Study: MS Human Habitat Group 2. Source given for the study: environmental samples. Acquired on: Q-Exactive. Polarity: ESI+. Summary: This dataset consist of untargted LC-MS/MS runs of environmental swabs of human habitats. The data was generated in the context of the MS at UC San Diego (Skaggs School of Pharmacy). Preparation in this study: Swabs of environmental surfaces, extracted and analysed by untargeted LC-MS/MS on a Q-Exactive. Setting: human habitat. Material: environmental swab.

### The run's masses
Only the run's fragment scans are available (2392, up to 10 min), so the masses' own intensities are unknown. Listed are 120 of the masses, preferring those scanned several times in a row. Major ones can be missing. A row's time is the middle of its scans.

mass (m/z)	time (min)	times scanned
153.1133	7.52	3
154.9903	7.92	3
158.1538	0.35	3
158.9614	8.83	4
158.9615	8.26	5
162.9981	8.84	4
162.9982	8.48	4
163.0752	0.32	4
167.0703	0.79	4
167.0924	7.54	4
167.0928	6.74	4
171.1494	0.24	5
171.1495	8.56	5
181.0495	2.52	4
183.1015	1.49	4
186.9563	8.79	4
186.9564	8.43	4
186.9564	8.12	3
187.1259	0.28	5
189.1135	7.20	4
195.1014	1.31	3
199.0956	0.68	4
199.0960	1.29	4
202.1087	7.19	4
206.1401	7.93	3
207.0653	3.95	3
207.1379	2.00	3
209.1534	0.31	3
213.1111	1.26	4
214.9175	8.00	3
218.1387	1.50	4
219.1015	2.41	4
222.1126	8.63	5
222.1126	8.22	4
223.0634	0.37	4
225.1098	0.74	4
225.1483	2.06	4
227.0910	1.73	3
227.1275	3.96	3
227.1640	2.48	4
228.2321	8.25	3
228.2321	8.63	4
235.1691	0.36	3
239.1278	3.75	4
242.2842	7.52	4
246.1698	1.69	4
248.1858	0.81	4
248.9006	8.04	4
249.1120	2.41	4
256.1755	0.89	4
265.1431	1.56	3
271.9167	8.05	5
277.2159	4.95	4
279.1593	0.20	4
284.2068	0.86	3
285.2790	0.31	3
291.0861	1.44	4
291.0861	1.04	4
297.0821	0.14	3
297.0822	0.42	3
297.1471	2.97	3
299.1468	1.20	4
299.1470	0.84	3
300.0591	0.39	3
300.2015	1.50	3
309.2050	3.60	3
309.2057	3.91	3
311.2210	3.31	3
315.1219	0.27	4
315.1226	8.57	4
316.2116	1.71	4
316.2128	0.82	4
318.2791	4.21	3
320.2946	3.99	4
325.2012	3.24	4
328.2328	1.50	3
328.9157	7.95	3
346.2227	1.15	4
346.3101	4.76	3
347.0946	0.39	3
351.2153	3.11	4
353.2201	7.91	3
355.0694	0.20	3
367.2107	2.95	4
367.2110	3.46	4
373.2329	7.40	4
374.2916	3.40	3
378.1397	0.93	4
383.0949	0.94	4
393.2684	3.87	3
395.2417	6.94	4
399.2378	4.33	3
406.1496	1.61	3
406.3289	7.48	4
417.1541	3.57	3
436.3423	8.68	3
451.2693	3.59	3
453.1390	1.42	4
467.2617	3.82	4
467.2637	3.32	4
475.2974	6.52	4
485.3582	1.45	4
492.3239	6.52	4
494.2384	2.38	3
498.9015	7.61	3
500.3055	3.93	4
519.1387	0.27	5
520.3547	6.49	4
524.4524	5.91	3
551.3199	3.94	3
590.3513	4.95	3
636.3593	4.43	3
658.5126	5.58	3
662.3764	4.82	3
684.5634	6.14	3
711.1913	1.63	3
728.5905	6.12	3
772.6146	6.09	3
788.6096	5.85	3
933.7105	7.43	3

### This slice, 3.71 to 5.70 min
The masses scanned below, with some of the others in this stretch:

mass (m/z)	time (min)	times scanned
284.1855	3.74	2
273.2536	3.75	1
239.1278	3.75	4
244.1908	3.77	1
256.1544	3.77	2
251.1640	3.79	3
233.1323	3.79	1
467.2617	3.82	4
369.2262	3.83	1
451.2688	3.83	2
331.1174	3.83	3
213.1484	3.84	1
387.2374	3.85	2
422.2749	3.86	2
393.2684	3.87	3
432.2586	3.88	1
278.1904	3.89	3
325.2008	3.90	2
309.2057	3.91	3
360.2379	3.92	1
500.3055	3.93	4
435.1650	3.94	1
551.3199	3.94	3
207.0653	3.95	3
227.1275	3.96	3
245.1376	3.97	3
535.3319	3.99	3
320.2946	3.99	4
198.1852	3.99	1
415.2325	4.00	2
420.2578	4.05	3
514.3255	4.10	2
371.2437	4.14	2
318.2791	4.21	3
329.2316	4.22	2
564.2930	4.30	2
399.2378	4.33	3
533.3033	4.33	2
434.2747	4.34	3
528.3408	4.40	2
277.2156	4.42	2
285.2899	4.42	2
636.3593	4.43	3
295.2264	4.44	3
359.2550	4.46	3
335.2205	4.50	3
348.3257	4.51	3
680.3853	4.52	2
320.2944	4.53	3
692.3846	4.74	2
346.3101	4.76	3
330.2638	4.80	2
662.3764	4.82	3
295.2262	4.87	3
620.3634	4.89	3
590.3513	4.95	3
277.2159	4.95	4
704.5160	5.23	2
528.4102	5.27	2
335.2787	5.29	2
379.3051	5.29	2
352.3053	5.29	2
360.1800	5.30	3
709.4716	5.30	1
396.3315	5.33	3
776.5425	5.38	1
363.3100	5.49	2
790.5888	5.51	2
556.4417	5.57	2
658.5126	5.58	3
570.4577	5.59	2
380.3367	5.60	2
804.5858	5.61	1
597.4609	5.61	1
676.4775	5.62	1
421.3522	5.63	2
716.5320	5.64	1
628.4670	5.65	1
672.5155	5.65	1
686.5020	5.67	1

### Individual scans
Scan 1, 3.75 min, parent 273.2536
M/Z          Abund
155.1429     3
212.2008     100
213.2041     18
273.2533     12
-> The ion is C15H33N2O2+. (p = 0.99).
Peaks:
- 273.2533 C15H33N2O2+ (precursor)
- 212.2008 C13H26NO+ loss of C2H7NO

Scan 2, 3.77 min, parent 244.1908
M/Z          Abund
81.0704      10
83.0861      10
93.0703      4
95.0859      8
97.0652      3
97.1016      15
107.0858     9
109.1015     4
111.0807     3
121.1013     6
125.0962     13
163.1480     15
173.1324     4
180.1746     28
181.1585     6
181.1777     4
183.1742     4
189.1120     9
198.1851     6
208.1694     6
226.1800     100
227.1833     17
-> Likely formula C13H25NO3 ([M+H]+, ion C13H26NO3+). (p = 0.96). Likely class: Fatty Acyls.
Possible structures for C13H25NO3 [M+H]+ (probability):
- 13-amino-13-oxotridecanoic acid, NC(=O)CCCCCCCCCCCC(=O)O (in silico): 21%
- not listed: 79%
Peaks:
- 226.1800 C13H24NO2+ loss of H2O
- 208.1694 C13H22NO+ loss of 2 H2O
- 198.1851 C12H24NO+ loss of CH2O2
- 183.1742 C12H23O+ loss of CH3NO2
- 181.1585 C12H21O+ loss of CH5NO2
- 180.1746 C12H22N+ loss of CH2O2 + H2O
- 173.1324 C13H17+
- 163.1480 C12H19+
- 121.1013 C9H13+
- 107.0858 C8H11+
- 97.1016 C7H13+
- 95.0859 C7H11+
- 83.0861 C6H11+
- 81.0704 C6H9+

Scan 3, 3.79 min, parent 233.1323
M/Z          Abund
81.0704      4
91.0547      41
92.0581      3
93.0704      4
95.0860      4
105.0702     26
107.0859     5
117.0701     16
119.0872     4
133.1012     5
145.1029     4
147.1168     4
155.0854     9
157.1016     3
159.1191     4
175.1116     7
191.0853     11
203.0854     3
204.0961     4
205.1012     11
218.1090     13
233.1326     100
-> The ion is C18H17+. (p = 1.00).
Peaks:
- 233.1326 C18H17+ (precursor)
- 218.1090 C17H14+•
- 205.1012 C16H13+ loss of C2H4
- 203.0854 C16H11+ loss of C2H6
- 191.0853 C15H11+ loss of C3H6
- 157.1016 C12H13+ loss of C6H4
- 155.0854 C12H11+ loss of C6H6
- 133.1012 C10H13+
- 117.0701 C9H9+
- 107.0859 C8H11+
- 105.0702 C8H9+
- 95.0860 C7H11+
- 93.0704 C7H9+
- 91.0547 C7H7+
- 81.0704 C6H9+

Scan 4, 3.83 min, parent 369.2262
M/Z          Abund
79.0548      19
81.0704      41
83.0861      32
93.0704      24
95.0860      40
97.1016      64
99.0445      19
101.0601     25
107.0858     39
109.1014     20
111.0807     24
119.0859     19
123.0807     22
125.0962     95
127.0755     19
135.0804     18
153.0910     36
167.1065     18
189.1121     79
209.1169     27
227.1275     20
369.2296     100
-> The ion is C20H33O6+. (p = 1.00).
Peaks:
- 369.2296 C20H33O6+ (precursor)
- 227.1275 C12H19O4+
- 209.1169 C12H17O3+
- 189.1121 C9H17O4+
- 167.1065 C10H15O2+
- 153.0910 C9H13O2+
- 135.0804 C9H11O+
- 127.0755 C7H11O2+
- 119.0859 C9H11+
- 111.0807 C7H11O+
- 109.1014 C8H13+
- 107.0858 C8H11+
- 101.0601 C5H9O2+
- 99.0445 C5H7O2+
- 97.1016 C7H13+
- 95.0860 C7H11+
- 93.0704 C7H9+
- 83.0861 C6H11+
- 81.0704 C6H9+
- 79.0548 C6H7+

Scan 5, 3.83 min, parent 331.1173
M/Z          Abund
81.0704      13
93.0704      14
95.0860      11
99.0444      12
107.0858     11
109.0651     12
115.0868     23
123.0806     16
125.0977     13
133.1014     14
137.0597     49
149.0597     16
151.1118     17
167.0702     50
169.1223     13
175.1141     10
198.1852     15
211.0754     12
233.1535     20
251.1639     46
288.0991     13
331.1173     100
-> The ion is C18H19O6+. (p = 0.97).
Peaks:
- 331.1173 C18H19O6+ (precursor)
- 288.0991 C16H16O5+•
- 211.0754 C14H11O2+
- 167.0702 C9H11O3+
- 151.1118 C10H15O+
- 149.0597 C9H9O2+
- 137.0597 C8H9O2+
- 133.1014 C10H13+
- 109.0651 C7H9O+
- 107.0858 C8H11+
- 99.0444 C5H7O2+
- 95.0860 C7H11+
- 93.0704 C7H9+
- 81.0704 C6H9+

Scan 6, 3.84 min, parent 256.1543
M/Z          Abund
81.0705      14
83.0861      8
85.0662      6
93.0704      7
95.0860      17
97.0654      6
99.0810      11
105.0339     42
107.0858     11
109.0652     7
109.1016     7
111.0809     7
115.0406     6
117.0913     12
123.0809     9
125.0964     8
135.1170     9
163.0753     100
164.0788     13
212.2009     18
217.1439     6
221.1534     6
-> Likely formula C13H18O4 ([M+NH4]+, ion C13H22NO4+). (p = 0.98). Likely class: Benzene and substituted derivatives.
Peaks:
- 217.1439 C11H21O4+ loss of C2HN
- 163.0753 C10H11O2+
- 135.1170 C10H15+
- 117.0913 C6H13O2+
- 111.0809 C7H11O+
- 109.1016 C8H13+
- 109.0652 C7H9O+
- 107.0858 C8H11+
- 105.0339 C7H5O+
- 99.0810 C6H11O+
- 97.0654 C6H9O+
- 95.0860 C7H11+
- 93.0704 C7H9+
- 83.0861 C6H11+
- 81.0705 C6H9+

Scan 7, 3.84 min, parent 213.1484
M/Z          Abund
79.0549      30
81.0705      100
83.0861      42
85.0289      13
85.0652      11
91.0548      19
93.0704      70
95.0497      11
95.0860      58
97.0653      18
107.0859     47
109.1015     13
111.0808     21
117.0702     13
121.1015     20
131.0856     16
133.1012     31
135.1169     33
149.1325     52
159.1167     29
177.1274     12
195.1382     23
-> The ion is C12H21O3+. (p = 1.00).
Peaks:
- 195.1382 C12H19O2+ loss of H2O
- 177.1274 C12H17O+ loss of 2 H2O
- 159.1167 C12H15+ loss of 3 H2O
- 149.1325 C11H17+ loss of CH2O2 + H2O
- 135.1169 C10H15+ loss of C2H6O3
- 133.1012 C10H13+
- 131.0856 C10H11+
- 121.1015 C9H13+ loss of C3H8O3
- 117.0702 C9H9+
- 111.0808 C7H11O+
- 109.1015 C8H13+
- 107.0859 C8H11+
- 97.0653 C6H9O+
- 95.0860 C7H11+
- 95.0497 C6H7O+
- 93.0704 C7H9+
- 91.0548 C7H7+
- 85.0652 C5H9O+
- 85.0289 C4H5O2+
- 83.0861 C6H11+
- 81.0705 C6H9+
- 79.0549 C6H7+

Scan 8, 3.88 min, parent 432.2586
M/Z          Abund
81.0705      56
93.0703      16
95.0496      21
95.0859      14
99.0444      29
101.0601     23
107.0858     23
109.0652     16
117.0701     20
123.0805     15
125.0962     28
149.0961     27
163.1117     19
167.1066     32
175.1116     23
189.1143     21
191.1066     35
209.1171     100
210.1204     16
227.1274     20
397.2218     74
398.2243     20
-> The ion is C21H38NO8+. (p = 1.00).
Peaks:
- 397.2218 C21H33O7+ loss of H2O + NH3
- 227.1274 C12H19O4+
- 209.1171 C12H17O3+
- 191.1066 C12H15O2+
- 189.1143 C12H15NO+•
- 175.1116 C12H15O+
- 167.1066 C10H15O2+
- 163.1117 C11H15O+
- 149.0961 C10H13O+
- 117.0701 C9H9+
- 109.0652 C7H9O+
- 107.0858 C8H11+
- 101.0601 C5H9O2+
- 99.0444 C5H7O2+
- 95.0859 C7H11+
- 95.0496 C6H7O+
- 93.0703 C7H9+
- 81.0705 C6H9+

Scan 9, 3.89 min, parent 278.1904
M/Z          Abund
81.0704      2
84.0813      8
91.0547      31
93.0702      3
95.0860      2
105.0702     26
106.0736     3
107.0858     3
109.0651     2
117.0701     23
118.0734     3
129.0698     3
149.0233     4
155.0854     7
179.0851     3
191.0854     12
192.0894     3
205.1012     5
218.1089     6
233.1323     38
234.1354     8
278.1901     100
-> The ion is C20H24N+. (p = 1.00). Likely class: Dibenzocycloheptenes.
Peaks:
- 278.1901 C20H24N+ (precursor)
- 233.1323 C18H17+ loss of C2H7N
- 218.1089 C17H14+•
- 205.1012 C16H13+ loss of C4H11N
- 191.0854 C15H11+ loss of C5H13N
- 179.0851 C14H11+ loss of C6H13N
- 155.0854 C12H11+
- 129.0698 C10H9+
- 117.0701 C9H9+
- 107.0858 C8H11+
- 105.0702 C8H9+
- 95.0860 C7H11+
- 93.0702 C7H9+
- 91.0547 C7H7+
- 84.0813 C5H10N+
- 81.0704 C6H9+

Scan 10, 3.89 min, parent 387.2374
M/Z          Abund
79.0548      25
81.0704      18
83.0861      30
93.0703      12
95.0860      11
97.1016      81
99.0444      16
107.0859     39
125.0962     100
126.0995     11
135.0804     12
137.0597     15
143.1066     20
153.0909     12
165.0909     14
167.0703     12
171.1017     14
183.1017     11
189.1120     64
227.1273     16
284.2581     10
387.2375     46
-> The ion is C20H35O7+. (p = 0.97).
Peaks:
- 387.2375 C20H35O7+ (precursor)
- 227.1273 C12H19O4+
- 189.1120 C9H17O4+
- 183.1017 C10H15O3+
- 171.1017 C9H15O3+
- 167.0703 C9H11O3+
- 165.0909 C10H13O2+
- 153.0909 C9H13O2+
- 143.1066 C8H15O2+
- 137.0597 C8H9O2+
- 135.0804 C9H11O+
- 107.0859 C8H11+
- 99.0444 C5H7O2+
- 97.1016 C7H13+
- 95.0860 C7H11+
- 93.0703 C7H9+
- 83.0861 C6H11+
- 81.0704 C6H9+
- 79.0548 C6H7+

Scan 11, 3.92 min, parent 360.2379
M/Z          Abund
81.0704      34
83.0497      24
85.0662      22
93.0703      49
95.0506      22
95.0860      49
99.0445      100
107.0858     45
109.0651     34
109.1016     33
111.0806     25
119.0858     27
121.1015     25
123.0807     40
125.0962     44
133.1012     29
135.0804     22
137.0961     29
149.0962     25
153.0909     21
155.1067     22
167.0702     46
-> Likely formula C18H30O6 ([M+NH4]+, ion C18H34NO6+). (p = 0.95).
Peaks:
- 167.0702 C9H11O3+
- 155.1067 C9H15O2+
- 153.0909 C9H13O2+
- 149.0962 C10H13O+
- 137.0961 C9H13O+
- 135.0804 C9H11O+
- 133.1012 C10H13+
- 121.1015 C9H13+
- 119.0858 C9H11+
- 111.0806 C7H11O+
- 109.1016 C8H13+
- 109.0651 C7H9O+
- 107.0858 C8H11+
- 99.0445 C5H7O2+
- 95.0860 C7H11+
- 93.0703 C7H9+
- 83.0497 C5H7O+
- 81.0704 C6H9+

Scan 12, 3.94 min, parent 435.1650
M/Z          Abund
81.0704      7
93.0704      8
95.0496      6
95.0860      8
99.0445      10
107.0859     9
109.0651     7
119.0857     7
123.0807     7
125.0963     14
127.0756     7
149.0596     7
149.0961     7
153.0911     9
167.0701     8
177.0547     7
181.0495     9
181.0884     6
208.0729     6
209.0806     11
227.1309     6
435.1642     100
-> Ion formula probably C22H27O9+. This ion alone may not settle the call. (p = 0.80).
Peaks:
- 435.1642 C22H27O9+ (precursor)
- 209.0806 C11H13O4+
- 208.0729 C11H12O4+•
- 181.0495 C9H9O4+
- 177.0547 C10H9O3+
- 167.0701 C9H11O3+
- 153.0911 C9H13O2+
- 149.0961 C10H13O+
- 149.0596 C9H9O2+
- 127.0756 C7H11O2+
- 119.0857 C9H11+
- 109.0651 C7H9O+
- 107.0859 C8H11+
- 99.0445 C5H7O2+
- 95.0860 C7H11+
- 95.0496 C6H7O+
- 93.0704 C7H9+
- 81.0704 C6H9+

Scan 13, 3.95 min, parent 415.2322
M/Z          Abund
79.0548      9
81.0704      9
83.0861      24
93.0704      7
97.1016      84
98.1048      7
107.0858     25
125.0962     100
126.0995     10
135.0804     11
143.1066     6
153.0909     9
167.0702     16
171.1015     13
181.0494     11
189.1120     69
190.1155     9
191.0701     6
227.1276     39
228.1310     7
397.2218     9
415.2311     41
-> The ion is C21H35O8+. (p = 0.94).
Peaks:
- 415.2311 C21H35O8+ (precursor)
- 397.2218 C21H33O7+ loss of H2O
- 227.1276 C12H19O4+
- 191.0701 C11H11O3+
- 189.1120 C9H17O4+
- 181.0494 C9H9O4+
- 171.1015 C9H15O3+
- 167.0702 C9H11O3+
- 153.0909 C9H13O2+
- 143.1066 C8H15O2+
- 135.0804 C9H11O+
- 107.0858 C8H11+
- 97.1016 C7H13+
- 93.0704 C7H9+
- 83.0861 C6H11+
- 81.0704 C6H9+
- 79.0548 C6H7+

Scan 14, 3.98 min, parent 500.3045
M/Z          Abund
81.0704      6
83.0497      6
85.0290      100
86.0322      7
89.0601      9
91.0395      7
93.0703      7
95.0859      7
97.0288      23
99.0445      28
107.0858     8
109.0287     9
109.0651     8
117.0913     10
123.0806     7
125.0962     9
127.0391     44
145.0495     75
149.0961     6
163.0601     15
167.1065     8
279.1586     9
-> Likely formula C22H42O11 ([M+NH4]+, ion C22H46NO11+). (p = 0.96).
Peaks:
- 167.1065 C10H15O2+
- 163.0601 C6H11O5+
- 149.0961 C10H13O+
- 145.0495 C6H9O4+
- 127.0391 C6H7O3+
- 117.0913 C6H13O2+
- 109.0651 C7H9O+
- 109.0287 C6H5O2+
- 107.0858 C8H11+
- 99.0445 C5H7O2+
- 97.0288 C5H5O2+
- 95.0859 C7H11+
- 93.0703 C7H9+
- 91.0395 C3H7O3+
- 89.0601 C4H9O2+
- 85.0290 C4H5O2+
- 83.0497 C5H7O+
- 81.0704 C6H9+

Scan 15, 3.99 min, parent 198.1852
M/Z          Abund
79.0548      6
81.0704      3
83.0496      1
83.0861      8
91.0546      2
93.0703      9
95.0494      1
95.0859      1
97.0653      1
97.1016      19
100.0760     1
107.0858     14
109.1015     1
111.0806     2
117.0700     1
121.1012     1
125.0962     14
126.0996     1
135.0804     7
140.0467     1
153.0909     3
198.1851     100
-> The ion is C12H24NO+. (p = 0.99).
Peaks:
- 198.1851 C12H24NO+ (precursor)
- 121.1012 C9H13+
- 111.0806 C7H11O+ loss of C5H13N
- 109.1015 C8H13+ loss of C4H11NO
- 107.0858 C8H11+
- 100.0760 C5H10NO+ loss of C7H14
- 97.1016 C7H13+
- 97.0653 C6H9O+
- 95.0859 C7H11+
- 95.0494 C6H7O+
- 93.0703 C7H9+
- 91.0546 C7H7+
- 83.0861 C6H11+
- 83.0496 C5H7O+
- 81.0704 C6H9+
- 79.0548 C6H7+

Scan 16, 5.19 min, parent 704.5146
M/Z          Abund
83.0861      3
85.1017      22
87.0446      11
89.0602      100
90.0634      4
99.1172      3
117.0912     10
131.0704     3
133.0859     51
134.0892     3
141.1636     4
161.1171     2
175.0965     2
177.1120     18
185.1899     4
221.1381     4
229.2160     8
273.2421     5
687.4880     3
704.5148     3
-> Tentatively CCCCCCCCCCOCCOCCOCCOCCOCCOCCOCCOCCOCCOCCOCCOCCO or a related isomer (C34H70O13, [M+NH4]+). (p = 0.54). Likely class: Organooxygen compounds.
Peaks:
- 704.5148 C34H74NO13+ (precursor)
- 273.2421 C16H33O3+
- 229.2160 C14H29O2+
- 185.1899 C12H25O+
- 177.1120 C8H17O4+
- 133.0859 C6H13O3+
- 117.0912 C6H13O2+
- 89.0602 C4H9O2+
- 87.0446 C4H7O2+
- 85.1017 C6H13+

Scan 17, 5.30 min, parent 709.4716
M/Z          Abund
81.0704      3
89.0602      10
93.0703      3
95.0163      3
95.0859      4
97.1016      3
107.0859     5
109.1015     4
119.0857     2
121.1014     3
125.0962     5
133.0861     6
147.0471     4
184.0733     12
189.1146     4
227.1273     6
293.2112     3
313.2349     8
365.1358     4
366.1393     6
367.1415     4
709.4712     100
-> Elutes with scan 16, and the two masses fit one molecule, C34H70O13, as [M+NH4]+ there and [M+Na]+ here. Going by this scan only: Small ions: 133.0861 C6H13O3+, 121.1014 C9H13+, 119.0857 C9H11+, 109.1015 C8H13+, 107.0859 C8H11+, 97.1016 C7H13+, 95.0859 C7H11+, 93.0703 C7H9+, 89.0602 C4H9O2+, 81.0704 C6H9+.

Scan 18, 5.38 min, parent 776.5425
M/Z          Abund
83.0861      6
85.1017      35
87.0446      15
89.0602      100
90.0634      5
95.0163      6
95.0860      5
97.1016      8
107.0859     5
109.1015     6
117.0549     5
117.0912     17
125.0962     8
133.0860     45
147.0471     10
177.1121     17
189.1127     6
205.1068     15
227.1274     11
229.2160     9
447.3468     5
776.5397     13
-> Small ions: 133.0860 C6H13O3+, 117.0912 C6H13O2+, 109.1015 C8H13+, 107.0859 C8H11+, 97.1016 C7H13+, 95.0860 C7H11+, 89.0602 C4H9O2+, 87.0446 C4H7O2+, 85.1017 C6H13+, 83.0861 C6H11+.

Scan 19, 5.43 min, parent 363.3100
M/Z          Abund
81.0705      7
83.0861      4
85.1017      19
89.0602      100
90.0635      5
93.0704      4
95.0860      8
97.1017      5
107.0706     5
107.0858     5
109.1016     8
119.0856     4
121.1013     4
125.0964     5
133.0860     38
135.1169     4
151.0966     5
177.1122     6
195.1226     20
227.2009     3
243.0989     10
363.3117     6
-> Tentatively 3,6,9,12-Tetraoxatetracosan-1-ol, CCCCCCCCCCCCOCCOCCOCCOCCO or a related isomer (C20H42O5, [M+H]+). (p = 0.57). Likely class: Organooxygen compounds.
Possible structures for C20H42O5 [M+H]+ (probability):
- 3,6,9,12-Tetraoxatetracosan-1-ol, CCCCCCCCCCCCOCCOCCOCCOCCO: 30%
- 2-[2-[2-[2-(3-methylundecoxy)ethoxy]ethoxy]ethoxy]ethanol, CCCCCCCCC(C)CCOCCOCCOCCOCCO: 3%
- not listed: 67%
Peaks:
- 363.3117 C20H43O5+ (precursor)
- 195.1226 C8H19O5+
- 151.0966 C6H15O4+
- 121.1013 C9H13+
- 109.1016 C8H13+
- 107.0858 C8H11+
- 107.0706 C4H11O3+
- 97.1017 C7H13+
- 95.0860 C7H11+
- 93.0704 C7H9+
- 85.1017 C6H13+
- 81.0705 C6H9+

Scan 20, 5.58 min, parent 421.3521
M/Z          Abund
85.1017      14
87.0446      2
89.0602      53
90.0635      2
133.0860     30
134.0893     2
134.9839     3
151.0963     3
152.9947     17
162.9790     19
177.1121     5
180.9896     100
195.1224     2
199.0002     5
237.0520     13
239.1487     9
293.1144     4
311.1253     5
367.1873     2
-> Likely formula C23H48O6 ([M+H]+, ion C23H49O6+). Some main peaks are unassigned, so the spectrum may be mixed.

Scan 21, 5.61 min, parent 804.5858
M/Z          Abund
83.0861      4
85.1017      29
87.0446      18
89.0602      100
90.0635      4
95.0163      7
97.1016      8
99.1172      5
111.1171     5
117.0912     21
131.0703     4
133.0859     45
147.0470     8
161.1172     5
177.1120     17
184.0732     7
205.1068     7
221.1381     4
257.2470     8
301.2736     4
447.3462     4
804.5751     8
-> Small ions: 161.1172 C8H17O3+, 133.0859 C6H13O3+, 117.0912 C6H13O2+, 111.1171 C8H15+, 97.1016 C7H13+, 89.0602 C4H9O2+, 87.0446 C4H7O2+, 85.1017 C6H13+.

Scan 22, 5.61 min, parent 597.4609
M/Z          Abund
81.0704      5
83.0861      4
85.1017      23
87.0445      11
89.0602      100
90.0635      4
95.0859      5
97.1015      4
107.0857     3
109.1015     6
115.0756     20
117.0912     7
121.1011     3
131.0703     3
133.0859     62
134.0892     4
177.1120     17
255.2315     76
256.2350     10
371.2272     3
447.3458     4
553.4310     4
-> Candidate ion formulas, none certain: C30H66N2O7P+, score 0.22. Small ions: 133.0859 C6H13O3+, 117.0912 C6H13O2+, 115.0756 C6H11O2+, 109.1015 C8H13+, 95.0859 C7H11+, 89.0602 C4H9O2+, 87.0445 C4H7O2+, 85.1017 C6H13+, 81.0704 C6H9+.

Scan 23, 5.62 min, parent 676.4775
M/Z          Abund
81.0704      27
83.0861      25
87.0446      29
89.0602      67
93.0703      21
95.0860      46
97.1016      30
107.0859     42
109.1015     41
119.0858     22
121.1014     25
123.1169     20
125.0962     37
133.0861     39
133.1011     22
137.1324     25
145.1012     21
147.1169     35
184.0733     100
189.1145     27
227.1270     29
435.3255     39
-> Candidate ion formulas, none certain: C31H72N3O8P2+, score 0.09. Small ions: 147.1169 C11H15+, 145.1012 C11H13+, 137.1324 C10H17+, 133.1011 C10H13+, 133.0861 C6H13O3+, 123.1169 C9H15+, 121.1014 C9H13+, 119.0858 C9H11+, 109.1015 C8H13+, 107.0859 C8H11+, 97.1016 C7H13+, 95.0860 C7H11+, 93.0703 C7H9+, 89.0602 C4H9O2+, 87.0446 C4H7O2+, 83.0861 C6H11+, 81.0704 C6H9+.

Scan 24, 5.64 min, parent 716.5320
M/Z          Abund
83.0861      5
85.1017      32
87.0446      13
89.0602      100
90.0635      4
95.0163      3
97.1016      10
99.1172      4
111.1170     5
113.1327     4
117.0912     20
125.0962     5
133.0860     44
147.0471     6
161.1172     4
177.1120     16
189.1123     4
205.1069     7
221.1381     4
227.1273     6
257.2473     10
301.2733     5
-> Candidate ion formulas, none certain: C39H74NO10+, score 0.46. Small ions: 133.0860 C6H13O3+, 117.0912 C6H13O2+, 97.1016 C7H13+, 89.0602 C4H9O2+, 87.0446 C4H7O2+, 85.1017 C6H13+, 83.0861 C6H11+.

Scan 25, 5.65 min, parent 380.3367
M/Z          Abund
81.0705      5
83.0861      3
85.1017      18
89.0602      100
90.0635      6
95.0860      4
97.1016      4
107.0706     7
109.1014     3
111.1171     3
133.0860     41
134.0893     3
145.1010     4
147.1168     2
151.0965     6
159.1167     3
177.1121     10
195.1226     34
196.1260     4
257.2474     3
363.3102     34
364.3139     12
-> [M+NH4]+ of C20H42O5; probably 3,6,9,12-Tetraoxatetracosan-1-ol, CCCCCCCCCCCCOCCOCCOCCOCCO or a near isomer. (p = 0.72). Likely class: Organooxygen compounds.
Peaks:
- 363.3102 C20H43O5+ loss of NH3
- 195.1226 C8H19O5+
- 151.0965 C6H15O4+
- 107.0706 C4H11O3+
- 95.0860 C7H11+
- 85.1017 C6H13+
- 81.0705 C6H9+

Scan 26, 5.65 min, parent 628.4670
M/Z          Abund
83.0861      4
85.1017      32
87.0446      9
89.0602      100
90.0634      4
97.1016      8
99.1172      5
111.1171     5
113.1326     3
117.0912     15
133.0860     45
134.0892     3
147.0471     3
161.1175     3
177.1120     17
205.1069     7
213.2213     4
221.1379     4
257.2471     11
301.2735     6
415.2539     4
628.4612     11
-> Small ions: 133.0860 C6H13O3+, 117.0912 C6H13O2+, 111.1171 C8H15+, 97.1016 C7H13+, 89.0602 C4H9O2+, 87.0446 C4H7O2+, 85.1017 C6H13+.

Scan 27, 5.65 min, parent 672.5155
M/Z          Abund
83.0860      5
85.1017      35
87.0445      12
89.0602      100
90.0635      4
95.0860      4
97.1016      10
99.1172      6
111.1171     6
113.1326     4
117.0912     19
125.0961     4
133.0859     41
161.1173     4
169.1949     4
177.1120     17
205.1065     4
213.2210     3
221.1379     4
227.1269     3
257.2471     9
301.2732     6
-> Small ions: 133.0859 C6H13O3+, 117.0912 C6H13O2+, 111.1171 C8H15+, 99.1172 C7H15+, 97.1016 C7H13+, 89.0602 C4H9O2+, 87.0445 C4H7O2+, 85.1017 C6H13+, 83.0860 C6H11+.

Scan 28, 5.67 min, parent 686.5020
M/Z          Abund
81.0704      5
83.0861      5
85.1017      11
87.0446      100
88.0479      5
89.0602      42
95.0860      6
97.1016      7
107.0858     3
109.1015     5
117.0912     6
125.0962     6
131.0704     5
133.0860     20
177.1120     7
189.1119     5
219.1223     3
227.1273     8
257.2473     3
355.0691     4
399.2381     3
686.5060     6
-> Likely formula C34H68O12 ([M+NH4]+, ion C34H72NO12+). (p = 0.81).
Possible structures for C34H68O12 [M+NH4]+ (probability):
- CCCCCCCCCCCCOCCOCCOCCOCCOCCOCCOCCOCCOCCOCCOC(C)=O: 43%
- CCCCCCCCCCCCOCCOCCOCCOCCOCCOCCOCCOCCOCCOCCC(=O)OC: 4%
- not listed: 53%
Peaks:
- 686.5060 C34H72NO12+ (precursor)
- 227.1273 C12H19O4+
- 189.1119 C9H17O4+
- 177.1120 C8H17O4+
- 133.0860 C6H13O3+
- 131.0704 C6H11O3+
- 117.0912 C6H13O2+
- 109.1015 C8H13+
- 97.1016 C7H13+
- 95.0860 C7H11+
- 89.0602 C4H9O2+
- 87.0446 C4H7O2+
- 85.1017 C6H13+
- 83.0861 C6H11+
- 81.0704 C6H9+

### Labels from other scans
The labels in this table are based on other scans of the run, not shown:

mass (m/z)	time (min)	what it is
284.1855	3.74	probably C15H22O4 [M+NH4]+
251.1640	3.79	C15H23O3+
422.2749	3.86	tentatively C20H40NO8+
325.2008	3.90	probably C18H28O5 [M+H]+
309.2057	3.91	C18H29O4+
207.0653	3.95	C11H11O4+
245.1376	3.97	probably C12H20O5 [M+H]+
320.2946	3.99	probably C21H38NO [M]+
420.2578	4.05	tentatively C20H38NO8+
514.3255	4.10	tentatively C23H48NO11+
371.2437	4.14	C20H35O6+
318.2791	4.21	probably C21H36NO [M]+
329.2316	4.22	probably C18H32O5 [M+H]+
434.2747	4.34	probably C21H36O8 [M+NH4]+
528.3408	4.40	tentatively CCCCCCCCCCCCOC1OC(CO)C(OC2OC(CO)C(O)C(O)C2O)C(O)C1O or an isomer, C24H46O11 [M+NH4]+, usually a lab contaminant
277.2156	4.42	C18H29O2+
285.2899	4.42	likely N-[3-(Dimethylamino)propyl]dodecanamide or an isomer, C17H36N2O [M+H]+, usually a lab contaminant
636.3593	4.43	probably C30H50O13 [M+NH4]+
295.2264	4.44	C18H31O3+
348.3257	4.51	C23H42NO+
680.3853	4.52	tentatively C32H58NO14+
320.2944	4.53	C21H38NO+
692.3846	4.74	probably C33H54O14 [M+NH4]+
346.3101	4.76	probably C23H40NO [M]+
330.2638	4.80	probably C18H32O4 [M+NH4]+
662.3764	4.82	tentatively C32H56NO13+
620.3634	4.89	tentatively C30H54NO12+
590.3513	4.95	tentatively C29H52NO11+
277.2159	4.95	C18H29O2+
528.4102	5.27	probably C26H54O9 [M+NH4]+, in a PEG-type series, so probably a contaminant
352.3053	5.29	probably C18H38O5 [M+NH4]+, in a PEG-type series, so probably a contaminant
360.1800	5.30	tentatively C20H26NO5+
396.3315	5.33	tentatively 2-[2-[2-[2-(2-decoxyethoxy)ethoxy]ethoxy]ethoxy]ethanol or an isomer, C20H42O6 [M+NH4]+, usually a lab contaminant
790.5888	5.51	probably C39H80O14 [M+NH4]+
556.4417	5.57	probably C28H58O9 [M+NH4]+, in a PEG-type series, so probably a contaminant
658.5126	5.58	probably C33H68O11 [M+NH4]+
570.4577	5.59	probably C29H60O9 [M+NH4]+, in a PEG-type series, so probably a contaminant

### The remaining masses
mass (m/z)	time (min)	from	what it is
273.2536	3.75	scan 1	C15H33N2O2+
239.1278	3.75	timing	probably [M+H]+ of the molecule that gives 256.1544 (C13H18O4)
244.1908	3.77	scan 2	probably C13H25NO3 [M+H]+
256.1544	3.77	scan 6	probably C13H18O4 [M+NH4]+
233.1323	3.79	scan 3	C18H17+
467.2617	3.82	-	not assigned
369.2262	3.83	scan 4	C20H33O6+
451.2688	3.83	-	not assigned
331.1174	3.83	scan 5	C18H19O6+
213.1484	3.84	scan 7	C12H21O3+
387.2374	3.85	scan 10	C20H35O7+
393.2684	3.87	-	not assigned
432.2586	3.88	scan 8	C21H38NO8+
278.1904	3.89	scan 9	C20H24N+
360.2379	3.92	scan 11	probably C18H30O6 [M+NH4]+
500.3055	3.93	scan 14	probably C22H42O11 [M+NH4]+
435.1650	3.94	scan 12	tentatively C22H27O9+
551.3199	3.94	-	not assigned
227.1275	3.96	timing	probably [M+H-H2O]+ of the molecule that gives 245.1376 (C12H20O5)
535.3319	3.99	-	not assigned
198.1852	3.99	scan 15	C12H24NO+
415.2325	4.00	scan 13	C21H35O8+
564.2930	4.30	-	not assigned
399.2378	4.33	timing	probably [M+H-H2O]+ of the molecule that gives 434.2747 (C21H36O8)
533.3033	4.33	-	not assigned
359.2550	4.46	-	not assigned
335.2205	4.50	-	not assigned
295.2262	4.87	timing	probably [M+H-H2O]+ of the molecule that gives 330.2638 (C18H32O4)
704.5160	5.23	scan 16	tentatively CCCCCCCCCCOCCOCCOCCOCCOCCOCCOCCOCCOCCOCCOCCOCCO or an isomer, C34H70O13 [M+NH4]+, usually a lab contaminant
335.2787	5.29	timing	probably [M+H]+ of the molecule that gives 352.3053 (C18H38O5), in a PEG-type series, so probably a contaminant
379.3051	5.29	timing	probably [M+H]+ of the molecule that gives 396.3315 (C20H42O6), usually a lab contaminant
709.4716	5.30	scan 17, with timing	probably [M+Na]+ of the molecule that gives 704.5160 (C34H70O13), usually a lab contaminant
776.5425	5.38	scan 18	not assigned
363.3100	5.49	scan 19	tentatively 3,6,9,12-Tetraoxatetracosan-1-ol or an isomer, C20H42O5 [M+H]+, usually a lab contaminant
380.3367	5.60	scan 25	likely 3,6,9,12-Tetraoxatetracosan-1-ol or an isomer, C20H42O5 [M+NH4]+, usually a lab contaminant
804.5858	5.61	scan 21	not assigned
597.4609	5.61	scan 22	not assigned
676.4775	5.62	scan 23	not assigned
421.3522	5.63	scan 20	probably C23H48O6 [M+H]+ (the spectrum may be mixed), in a PEG-type series, so probably a contaminant
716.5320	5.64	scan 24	not assigned
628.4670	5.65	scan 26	not assigned
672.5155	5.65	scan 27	not assigned
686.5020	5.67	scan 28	probably C34H68O12 [M+NH4]+

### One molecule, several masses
- At 3.77 min, 2 masses probably come from one molecule, C13H18O4: 256.1544 [M+NH4]+ and 239.1278 [M+H]+.
- At 3.97 min, 2 masses probably come from one molecule, C12H20O5: 245.1376 [M+H]+ and 227.1275 [M+H-H2O]+.
- At 4.34 min, 2 masses probably come from one molecule, C21H36O8: 434.2747 [M+NH4]+ and 399.2378 [M+H-H2O]+.
- At 4.80 min, 2 masses probably come from one molecule, C18H32O4: 330.2638 [M+NH4]+ and 295.2262 [M+H-H2O]+.
- At 5.23 min, 2 masses probably come from one molecule, tentatively CCCCCCCCCCOCCOCCOCCOCCOCCOCCOCCOCCOCCOCCOCCOCCO or an isomer (C34H70O13), usually a lab contaminant: 704.5160 [M+NH4]+ and 709.4716 [M+Na]+.
- At 5.29 min, 2 masses probably come from one molecule, C18H38O5, in a PEG-type series, so probably a contaminant: 352.3053 [M+NH4]+ and 335.2787 [M+H]+.
- At 5.33 min, 2 masses probably come from one molecule, tentatively 2-[2-[2-[2-(2-decoxyethoxy)ethoxy]ethoxy]ethoxy]ethanol or an isomer (C20H42O6), usually a lab contaminant: 396.3315 [M+NH4]+ and 379.3051 [M+H]+.